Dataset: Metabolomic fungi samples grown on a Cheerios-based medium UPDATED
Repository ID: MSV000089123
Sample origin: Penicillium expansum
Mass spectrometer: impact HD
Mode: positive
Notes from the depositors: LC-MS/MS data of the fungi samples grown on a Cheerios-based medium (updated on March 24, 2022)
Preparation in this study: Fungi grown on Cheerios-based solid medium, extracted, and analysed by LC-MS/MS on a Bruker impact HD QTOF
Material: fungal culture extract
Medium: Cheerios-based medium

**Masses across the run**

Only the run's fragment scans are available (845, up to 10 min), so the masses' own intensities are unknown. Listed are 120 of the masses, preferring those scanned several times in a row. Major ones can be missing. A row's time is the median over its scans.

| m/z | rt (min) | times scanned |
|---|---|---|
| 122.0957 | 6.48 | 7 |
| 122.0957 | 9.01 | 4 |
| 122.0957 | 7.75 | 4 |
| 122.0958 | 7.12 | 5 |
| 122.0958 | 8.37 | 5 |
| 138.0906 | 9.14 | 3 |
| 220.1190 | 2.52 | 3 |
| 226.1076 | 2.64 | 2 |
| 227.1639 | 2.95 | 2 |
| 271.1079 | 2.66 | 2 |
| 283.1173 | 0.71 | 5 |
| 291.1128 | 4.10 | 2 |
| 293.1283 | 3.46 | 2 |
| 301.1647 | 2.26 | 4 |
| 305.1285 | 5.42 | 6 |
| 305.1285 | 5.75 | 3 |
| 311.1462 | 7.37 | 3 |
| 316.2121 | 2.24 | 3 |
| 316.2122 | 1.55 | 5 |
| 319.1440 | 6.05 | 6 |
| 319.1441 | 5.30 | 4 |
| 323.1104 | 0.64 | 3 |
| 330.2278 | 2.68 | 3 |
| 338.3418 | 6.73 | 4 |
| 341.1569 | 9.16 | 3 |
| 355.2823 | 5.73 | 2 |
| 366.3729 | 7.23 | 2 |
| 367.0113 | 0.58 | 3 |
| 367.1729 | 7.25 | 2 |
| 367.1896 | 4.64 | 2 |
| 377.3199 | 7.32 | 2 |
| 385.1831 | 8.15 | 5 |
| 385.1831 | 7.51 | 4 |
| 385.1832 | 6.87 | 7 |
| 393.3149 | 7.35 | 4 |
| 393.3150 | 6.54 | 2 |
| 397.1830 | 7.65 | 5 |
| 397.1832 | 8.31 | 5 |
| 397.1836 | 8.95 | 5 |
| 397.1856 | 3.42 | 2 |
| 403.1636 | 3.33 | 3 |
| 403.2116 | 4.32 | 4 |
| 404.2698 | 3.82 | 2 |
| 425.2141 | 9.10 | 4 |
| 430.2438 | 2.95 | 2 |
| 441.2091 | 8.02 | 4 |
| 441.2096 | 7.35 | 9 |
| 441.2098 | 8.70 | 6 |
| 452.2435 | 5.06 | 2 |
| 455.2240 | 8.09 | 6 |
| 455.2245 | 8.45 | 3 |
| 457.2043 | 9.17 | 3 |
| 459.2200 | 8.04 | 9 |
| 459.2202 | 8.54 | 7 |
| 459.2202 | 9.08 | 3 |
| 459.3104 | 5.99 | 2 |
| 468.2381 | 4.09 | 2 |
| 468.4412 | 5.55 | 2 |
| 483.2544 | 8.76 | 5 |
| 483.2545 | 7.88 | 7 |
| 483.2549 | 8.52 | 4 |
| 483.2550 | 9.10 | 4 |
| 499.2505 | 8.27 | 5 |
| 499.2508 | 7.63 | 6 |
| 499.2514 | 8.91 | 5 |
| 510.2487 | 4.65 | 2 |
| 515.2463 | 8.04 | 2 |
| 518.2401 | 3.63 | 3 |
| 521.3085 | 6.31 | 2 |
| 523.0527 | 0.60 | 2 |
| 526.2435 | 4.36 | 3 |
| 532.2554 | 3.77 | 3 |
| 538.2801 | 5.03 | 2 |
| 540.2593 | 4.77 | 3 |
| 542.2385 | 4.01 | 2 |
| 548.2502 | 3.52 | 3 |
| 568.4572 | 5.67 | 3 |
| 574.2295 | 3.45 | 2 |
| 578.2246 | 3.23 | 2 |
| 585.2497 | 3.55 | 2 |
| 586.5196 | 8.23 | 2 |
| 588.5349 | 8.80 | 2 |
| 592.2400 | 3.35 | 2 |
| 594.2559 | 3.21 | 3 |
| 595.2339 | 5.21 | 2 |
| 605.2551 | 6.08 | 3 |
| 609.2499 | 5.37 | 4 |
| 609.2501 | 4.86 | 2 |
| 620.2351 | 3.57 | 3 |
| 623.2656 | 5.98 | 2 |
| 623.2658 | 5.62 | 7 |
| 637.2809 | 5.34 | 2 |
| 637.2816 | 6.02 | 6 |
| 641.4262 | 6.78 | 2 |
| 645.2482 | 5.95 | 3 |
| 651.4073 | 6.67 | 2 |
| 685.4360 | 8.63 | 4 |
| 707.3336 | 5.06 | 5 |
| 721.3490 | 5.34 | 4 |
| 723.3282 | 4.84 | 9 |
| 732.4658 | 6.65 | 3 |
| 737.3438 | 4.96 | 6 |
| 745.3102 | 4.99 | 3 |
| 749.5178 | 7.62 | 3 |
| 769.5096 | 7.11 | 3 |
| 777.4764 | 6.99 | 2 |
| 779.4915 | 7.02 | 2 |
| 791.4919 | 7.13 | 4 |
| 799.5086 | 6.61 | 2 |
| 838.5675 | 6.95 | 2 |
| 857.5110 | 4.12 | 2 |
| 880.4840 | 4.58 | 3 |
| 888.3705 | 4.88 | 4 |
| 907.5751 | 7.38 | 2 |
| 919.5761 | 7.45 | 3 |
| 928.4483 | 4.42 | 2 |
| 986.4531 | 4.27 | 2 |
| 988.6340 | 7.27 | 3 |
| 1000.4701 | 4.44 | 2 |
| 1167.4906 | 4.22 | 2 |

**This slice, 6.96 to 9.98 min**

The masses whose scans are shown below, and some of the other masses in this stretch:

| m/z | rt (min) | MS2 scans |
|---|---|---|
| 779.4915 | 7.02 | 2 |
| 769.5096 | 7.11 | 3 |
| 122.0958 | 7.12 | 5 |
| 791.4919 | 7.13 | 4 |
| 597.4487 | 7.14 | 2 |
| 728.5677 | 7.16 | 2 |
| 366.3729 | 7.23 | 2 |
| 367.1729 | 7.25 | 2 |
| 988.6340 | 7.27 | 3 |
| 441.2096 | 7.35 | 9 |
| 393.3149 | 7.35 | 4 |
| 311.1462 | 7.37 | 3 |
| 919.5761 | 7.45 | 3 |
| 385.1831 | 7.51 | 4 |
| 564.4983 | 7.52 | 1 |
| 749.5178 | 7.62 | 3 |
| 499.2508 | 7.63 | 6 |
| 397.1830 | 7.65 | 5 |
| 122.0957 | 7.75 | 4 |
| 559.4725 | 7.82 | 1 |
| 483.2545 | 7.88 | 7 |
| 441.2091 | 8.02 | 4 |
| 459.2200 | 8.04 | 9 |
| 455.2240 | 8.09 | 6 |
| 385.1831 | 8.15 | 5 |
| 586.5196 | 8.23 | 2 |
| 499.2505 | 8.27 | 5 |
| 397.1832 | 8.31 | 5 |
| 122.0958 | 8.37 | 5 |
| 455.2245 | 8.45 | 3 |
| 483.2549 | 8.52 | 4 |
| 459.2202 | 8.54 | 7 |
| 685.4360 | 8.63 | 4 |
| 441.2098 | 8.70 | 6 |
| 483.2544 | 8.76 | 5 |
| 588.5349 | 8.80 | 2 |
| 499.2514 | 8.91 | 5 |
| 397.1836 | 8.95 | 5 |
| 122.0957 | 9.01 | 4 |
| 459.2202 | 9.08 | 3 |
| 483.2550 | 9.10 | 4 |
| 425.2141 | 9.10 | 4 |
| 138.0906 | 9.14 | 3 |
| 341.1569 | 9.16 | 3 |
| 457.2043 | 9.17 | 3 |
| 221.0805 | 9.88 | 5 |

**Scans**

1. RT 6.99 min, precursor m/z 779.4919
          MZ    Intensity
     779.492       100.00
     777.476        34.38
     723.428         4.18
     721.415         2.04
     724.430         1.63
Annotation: Ion formula probably C43H71O12+. A better scan would help confirm this.

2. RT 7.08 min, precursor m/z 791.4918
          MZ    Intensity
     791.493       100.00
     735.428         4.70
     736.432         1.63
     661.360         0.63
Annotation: Ion formula probably C42H72NaO12+. A better scan would help confirm this.
Annotated peaks:
  791.493 C42H72NaO12+ (precursor)
  735.428 C38H64NaO12+ (C4H8 lost)

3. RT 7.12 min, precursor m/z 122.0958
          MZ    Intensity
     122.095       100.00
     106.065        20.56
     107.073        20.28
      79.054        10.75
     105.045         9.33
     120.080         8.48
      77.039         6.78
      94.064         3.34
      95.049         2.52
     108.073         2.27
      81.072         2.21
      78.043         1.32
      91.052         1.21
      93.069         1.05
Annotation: Ion C8H12N+, likely [M+H]+ of C8H11N; structure open.
Annotated peaks:
  122.095 C8H12N+ (precursor)
  107.073 C7H9N+•
  106.065 C7H8N+ (CH4 lost)
  94.064 C6H8N+ (C2H4 lost)
  93.069 C7H9+ (CH3N lost)
  79.054 C6H7+ (C2H5N lost)
  77.039 C6H5+ (C2H7N lost)
Structure candidates for C8H11N [M+H]+, most likely first:
  2,4,6-Trimethylpyridine, Cc1cc(C)nc(C)c1: 0.21
  3,5-Xylidine, Cc1cc(C)cc(N)c1: 0.04
  2,3-Xylidine, Cc1cccc(N)c1C: 0.03
  2,4-Dimethylaniline, Cc1ccc(N)c(C)c1: 0.03
  not listed: 0.69

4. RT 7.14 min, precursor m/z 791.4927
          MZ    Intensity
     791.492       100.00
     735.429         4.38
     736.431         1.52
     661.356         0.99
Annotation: Ion formula probably C42H72NaO12+. A better scan would help confirm this.
Annotated peaks:
  791.492 C42H72NaO12+ (precursor)
  735.429 C38H64NaO12+ (C4H8 lost)
  661.356 C34H54NaO11+

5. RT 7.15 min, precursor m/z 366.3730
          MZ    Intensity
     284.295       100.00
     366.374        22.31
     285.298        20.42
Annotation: [M+H]+ of C24H47NO; a weak lead is N-cyclohexyloctadecanamide, CCCCCCCCCCCCCCCCCC(=O)NC1CCCCC1 or something close to it.
Annotated peaks:
  366.374 C24H48NO+ (precursor)
  284.295 C18H38NO+ (C6H10 lost)

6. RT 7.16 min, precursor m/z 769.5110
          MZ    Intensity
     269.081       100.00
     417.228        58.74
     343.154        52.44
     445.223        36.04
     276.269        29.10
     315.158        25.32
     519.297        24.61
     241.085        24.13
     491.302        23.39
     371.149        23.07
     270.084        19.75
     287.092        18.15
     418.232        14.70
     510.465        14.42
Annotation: Ion formula probably C42H73O12+. This ion alone may not settle the call.
Annotated peaks:
  371.149 C21H23O6+
  343.154 C20H23O5+
  315.158 C19H23O4+
  287.092 C16H15O5+
  269.081 C16H13O4+
  241.085 C15H13O3+

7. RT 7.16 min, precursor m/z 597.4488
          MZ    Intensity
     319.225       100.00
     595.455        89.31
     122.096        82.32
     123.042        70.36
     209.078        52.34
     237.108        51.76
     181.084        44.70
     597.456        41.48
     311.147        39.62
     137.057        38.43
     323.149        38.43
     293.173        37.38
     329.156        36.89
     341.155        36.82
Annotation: Small ions: 122.096 C8H12N+. No confident formula. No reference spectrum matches.

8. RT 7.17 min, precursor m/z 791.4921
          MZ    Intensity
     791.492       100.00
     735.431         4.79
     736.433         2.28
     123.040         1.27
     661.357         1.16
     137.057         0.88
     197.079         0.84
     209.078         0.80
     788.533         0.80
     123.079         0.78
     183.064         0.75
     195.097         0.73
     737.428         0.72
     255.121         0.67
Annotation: Ion formula probably C42H72NaO12+.
Annotated peaks:
  791.492 C42H72NaO12+ (precursor)
  255.121 C13H19O5+
  209.078 C9H14NaO4+
  197.079 C10H13O4+
  183.064 C9H11O4+
  137.057 C6H10NaO2+

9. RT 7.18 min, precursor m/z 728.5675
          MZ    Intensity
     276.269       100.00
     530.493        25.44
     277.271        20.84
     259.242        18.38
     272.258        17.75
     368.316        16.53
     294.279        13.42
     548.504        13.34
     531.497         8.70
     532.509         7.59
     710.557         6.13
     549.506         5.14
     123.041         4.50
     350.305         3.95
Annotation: Lipid HexCer 35:2;O3 (C41H77NO9, [M+H]+); chains and positions are not fixed.
Annotated peaks:
  710.557 C41H76NO8+ (H2O lost)
  548.504 C35H66NO3+
  532.509 C35H66NO2+
  530.493 C35H64NO2+
  368.316 C22H42NO3+
  294.279 C19H36NO+
  276.269 C19H34N+
  272.258 C16H34NO2+
  259.242 C19H31+

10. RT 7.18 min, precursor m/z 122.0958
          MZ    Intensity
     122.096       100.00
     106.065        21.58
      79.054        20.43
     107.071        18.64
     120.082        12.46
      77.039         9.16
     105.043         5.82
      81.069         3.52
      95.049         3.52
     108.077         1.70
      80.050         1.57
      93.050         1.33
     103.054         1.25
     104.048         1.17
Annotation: Ion C8H12N+, likely [M+H]+ of C8H11N; structure open. A better scan would help confirm this.
Annotated peaks:
  122.096 C8H12N+ (precursor)
  106.065 C7H8N+ (CH4 lost)
  81.069 C6H9+ (C2H3N lost)
  80.050 C5H6N+ (C3H6 lost)
  79.054 C6H7+ (C2H5N lost)
  77.039 C6H5+ (C2H7N lost)
Structure candidates for C8H11N [M+H]+, most likely first:
  2,4,6-Trimethylpyridine, Cc1cc(C)nc(C)c1: 0.28
  2,3,6-trimethylpyridine, Cc1ccc(C)c(C)n1: 0.03
  not listed: 0.69

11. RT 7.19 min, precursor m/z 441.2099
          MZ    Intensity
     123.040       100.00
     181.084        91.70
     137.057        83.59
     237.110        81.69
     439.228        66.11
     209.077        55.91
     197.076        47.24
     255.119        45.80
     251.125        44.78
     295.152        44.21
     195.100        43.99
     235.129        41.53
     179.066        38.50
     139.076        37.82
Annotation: Ion C20H34NaO9+, likely [M+Na]+ of C20H34O9; structure open. A better scan would help confirm this.
Annotated peaks:
  255.119 C11H20NaO5+
  251.125 C12H20NaO4+
  237.110 C13H17O4+
  235.129 C12H20NaO3+
  209.077 C9H14NaO4+
  195.100 C11H15O3+
  181.084 C8H14NaO3+
  137.057 C6H10NaO2+

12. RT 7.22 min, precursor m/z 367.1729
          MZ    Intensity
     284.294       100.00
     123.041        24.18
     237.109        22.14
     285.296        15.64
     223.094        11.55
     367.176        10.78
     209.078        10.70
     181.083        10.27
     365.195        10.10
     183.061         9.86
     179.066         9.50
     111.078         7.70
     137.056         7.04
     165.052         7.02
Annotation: Ion formula probably C17H28NaO7+. The call may need more than this one scan. Some main peaks are unassigned, so the spectrum may be mixed.

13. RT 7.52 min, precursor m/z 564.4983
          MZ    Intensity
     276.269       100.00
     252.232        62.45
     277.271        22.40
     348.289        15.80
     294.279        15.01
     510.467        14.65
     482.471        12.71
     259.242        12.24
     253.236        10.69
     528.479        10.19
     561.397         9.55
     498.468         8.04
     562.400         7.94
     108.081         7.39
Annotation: A weak lead: Cer 35:3;O3, C35H65NO4, [M+H]+.
Annotated peaks:
  510.467 C35H60NO+ (3 H2O lost)
  482.471 C34H60N+
  348.289 C22H38NO2+
  294.279 C19H36NO+
  276.269 C19H34N+
  259.242 C19H31+
  252.232 C16H30NO+
  108.081 C7H10N+

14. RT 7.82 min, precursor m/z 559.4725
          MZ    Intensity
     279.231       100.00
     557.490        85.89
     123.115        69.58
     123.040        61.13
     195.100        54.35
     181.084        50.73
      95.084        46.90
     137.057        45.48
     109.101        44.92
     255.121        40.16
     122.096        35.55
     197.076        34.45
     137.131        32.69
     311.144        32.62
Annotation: Ion formula probably C36H63O4+. A better scan would help confirm this.

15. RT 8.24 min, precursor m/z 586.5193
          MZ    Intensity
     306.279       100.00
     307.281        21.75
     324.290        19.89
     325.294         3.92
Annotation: Ion C38H68NO3+, likely [M+H]+ of C38H67NO3; structure open. Class: Fatty Acyls. A better scan would help confirm this.
Annotated peaks:
  324.290 C20H38NO2+
  306.279 C20H36NO+
Structure candidates for C38H67NO3 [M+H]+, most likely first:
  CCCCCC=CCC=CCCCCCCCC(=O)NCCOC(=O)CCCCCCCC=CCC=CCCCCC (in silico): 0.15
  CCCCCC=CCC=CCCCCCCCC(=O)N(CCO)C(=O)CCCCCCCC=CCC=CCCCCC: 0.04
  not listed: 0.81

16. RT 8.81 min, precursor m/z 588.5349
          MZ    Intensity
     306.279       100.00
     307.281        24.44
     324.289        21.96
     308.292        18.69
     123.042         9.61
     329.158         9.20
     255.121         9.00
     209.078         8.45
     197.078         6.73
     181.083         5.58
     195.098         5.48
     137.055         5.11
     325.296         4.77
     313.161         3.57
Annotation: Ion formula probably C38H70NO3+.
Annotated peaks:
  324.289 C20H38NO2+
  308.292 C20H38NO+
  306.279 C20H36NO+
Structure candidates for C38H69NO3 [M+H]+, most likely first:
  CCCCCC=CCC=CCCCCCCCC(=O)NCCOC(=O)CCCCCCCC=CCCCCCCCC (in silico): 0.18
  not listed: 0.82

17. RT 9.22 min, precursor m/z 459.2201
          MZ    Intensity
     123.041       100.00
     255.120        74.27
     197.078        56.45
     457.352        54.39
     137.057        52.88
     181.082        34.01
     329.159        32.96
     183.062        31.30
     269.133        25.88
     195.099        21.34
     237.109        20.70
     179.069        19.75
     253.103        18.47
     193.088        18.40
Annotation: Likely magnesium adduct ion: MgC16H38N3O8Cl+.

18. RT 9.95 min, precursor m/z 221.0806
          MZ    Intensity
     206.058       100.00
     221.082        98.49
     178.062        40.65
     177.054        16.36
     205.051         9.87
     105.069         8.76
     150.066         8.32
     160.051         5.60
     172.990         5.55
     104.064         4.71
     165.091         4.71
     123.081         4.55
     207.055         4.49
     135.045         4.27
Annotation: Formula C12H12O4, ion [M+H]+. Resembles 5,7-Dimethoxy-4-methylcoumarin (COc1cc(OC)c2c(C)cc(=O)oc2c1) but not peak for peak; possibly an isomer. The isomer Eugenitin (COc1cc2oc(C)cc(=O)c2c(O)c1C) fits about as well. Class: Phenylpropanoids and polyketides / Coumarins and derivatives.
Annotated peaks:
  221.082 C12H13O4+ (precursor)
  206.058 C11H10O4+•
  178.062 C10H10O3+•
  177.054 C10H9O3+ (C2H4O lost)
  165.091 C10H13O2+ (C2O2 lost)
  105.069 C8H9+

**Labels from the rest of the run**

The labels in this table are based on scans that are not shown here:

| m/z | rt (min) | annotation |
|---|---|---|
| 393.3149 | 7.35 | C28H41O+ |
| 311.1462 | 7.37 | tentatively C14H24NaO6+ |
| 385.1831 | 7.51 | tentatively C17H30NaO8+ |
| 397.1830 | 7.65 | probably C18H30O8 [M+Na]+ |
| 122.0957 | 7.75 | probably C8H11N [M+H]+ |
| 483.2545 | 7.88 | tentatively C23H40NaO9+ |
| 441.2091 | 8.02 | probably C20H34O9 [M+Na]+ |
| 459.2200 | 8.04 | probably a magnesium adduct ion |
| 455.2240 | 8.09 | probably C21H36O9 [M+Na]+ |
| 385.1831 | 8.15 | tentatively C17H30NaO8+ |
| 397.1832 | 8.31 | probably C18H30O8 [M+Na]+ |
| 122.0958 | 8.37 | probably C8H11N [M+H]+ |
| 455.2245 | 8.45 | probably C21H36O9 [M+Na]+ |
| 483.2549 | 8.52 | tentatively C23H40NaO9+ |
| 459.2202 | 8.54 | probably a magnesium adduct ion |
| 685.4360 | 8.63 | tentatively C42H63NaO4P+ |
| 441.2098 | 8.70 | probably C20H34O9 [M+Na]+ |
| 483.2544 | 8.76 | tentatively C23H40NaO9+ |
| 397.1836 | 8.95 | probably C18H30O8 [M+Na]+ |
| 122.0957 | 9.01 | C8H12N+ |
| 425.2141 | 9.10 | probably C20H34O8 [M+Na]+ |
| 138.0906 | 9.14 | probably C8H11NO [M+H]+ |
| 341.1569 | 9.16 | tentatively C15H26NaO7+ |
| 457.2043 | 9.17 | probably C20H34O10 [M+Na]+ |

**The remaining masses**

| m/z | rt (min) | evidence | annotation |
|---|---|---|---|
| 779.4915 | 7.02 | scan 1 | tentatively C43H71O12+ |
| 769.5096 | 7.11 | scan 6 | tentatively C42H73O12+ |
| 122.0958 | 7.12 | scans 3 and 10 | probably C8H11N [M+H]+ |
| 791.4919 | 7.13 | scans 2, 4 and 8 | tentatively C42H72NaO12+ |
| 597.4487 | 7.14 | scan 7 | unassigned |
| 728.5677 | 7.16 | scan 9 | HexCer 35:2;O3, C41H77NO9 [M+H]+ |
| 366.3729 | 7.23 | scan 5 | tentatively N-cyclohexyloctadecanamide or an isomer, C24H47NO [M+H]+, usually a lab contaminant |
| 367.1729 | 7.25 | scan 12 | tentatively C17H28NaO7+ (the spectrum may be mixed) |
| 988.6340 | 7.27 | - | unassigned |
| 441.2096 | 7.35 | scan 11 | probably C20H34O9 [M+Na]+ |
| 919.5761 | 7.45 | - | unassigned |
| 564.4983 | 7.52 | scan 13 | tentatively Cer 35:3;O3, C35H65NO4 [M+H]+ |
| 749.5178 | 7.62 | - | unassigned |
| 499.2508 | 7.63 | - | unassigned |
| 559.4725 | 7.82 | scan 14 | tentatively C36H63O4+ |
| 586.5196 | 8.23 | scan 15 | probably C38H67NO3 [M+H]+ |
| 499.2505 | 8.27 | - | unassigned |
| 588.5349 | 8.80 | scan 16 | tentatively C38H70NO3+ |
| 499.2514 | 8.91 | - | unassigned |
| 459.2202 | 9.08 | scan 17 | probably a magnesium adduct ion |
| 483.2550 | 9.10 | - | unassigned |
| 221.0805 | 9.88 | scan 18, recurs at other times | tentatively 5,7-Dimethoxy-4-methylcoumarin or an isomer, C12H12O4 [M+H]+ (perhaps background, or a peak's tail) |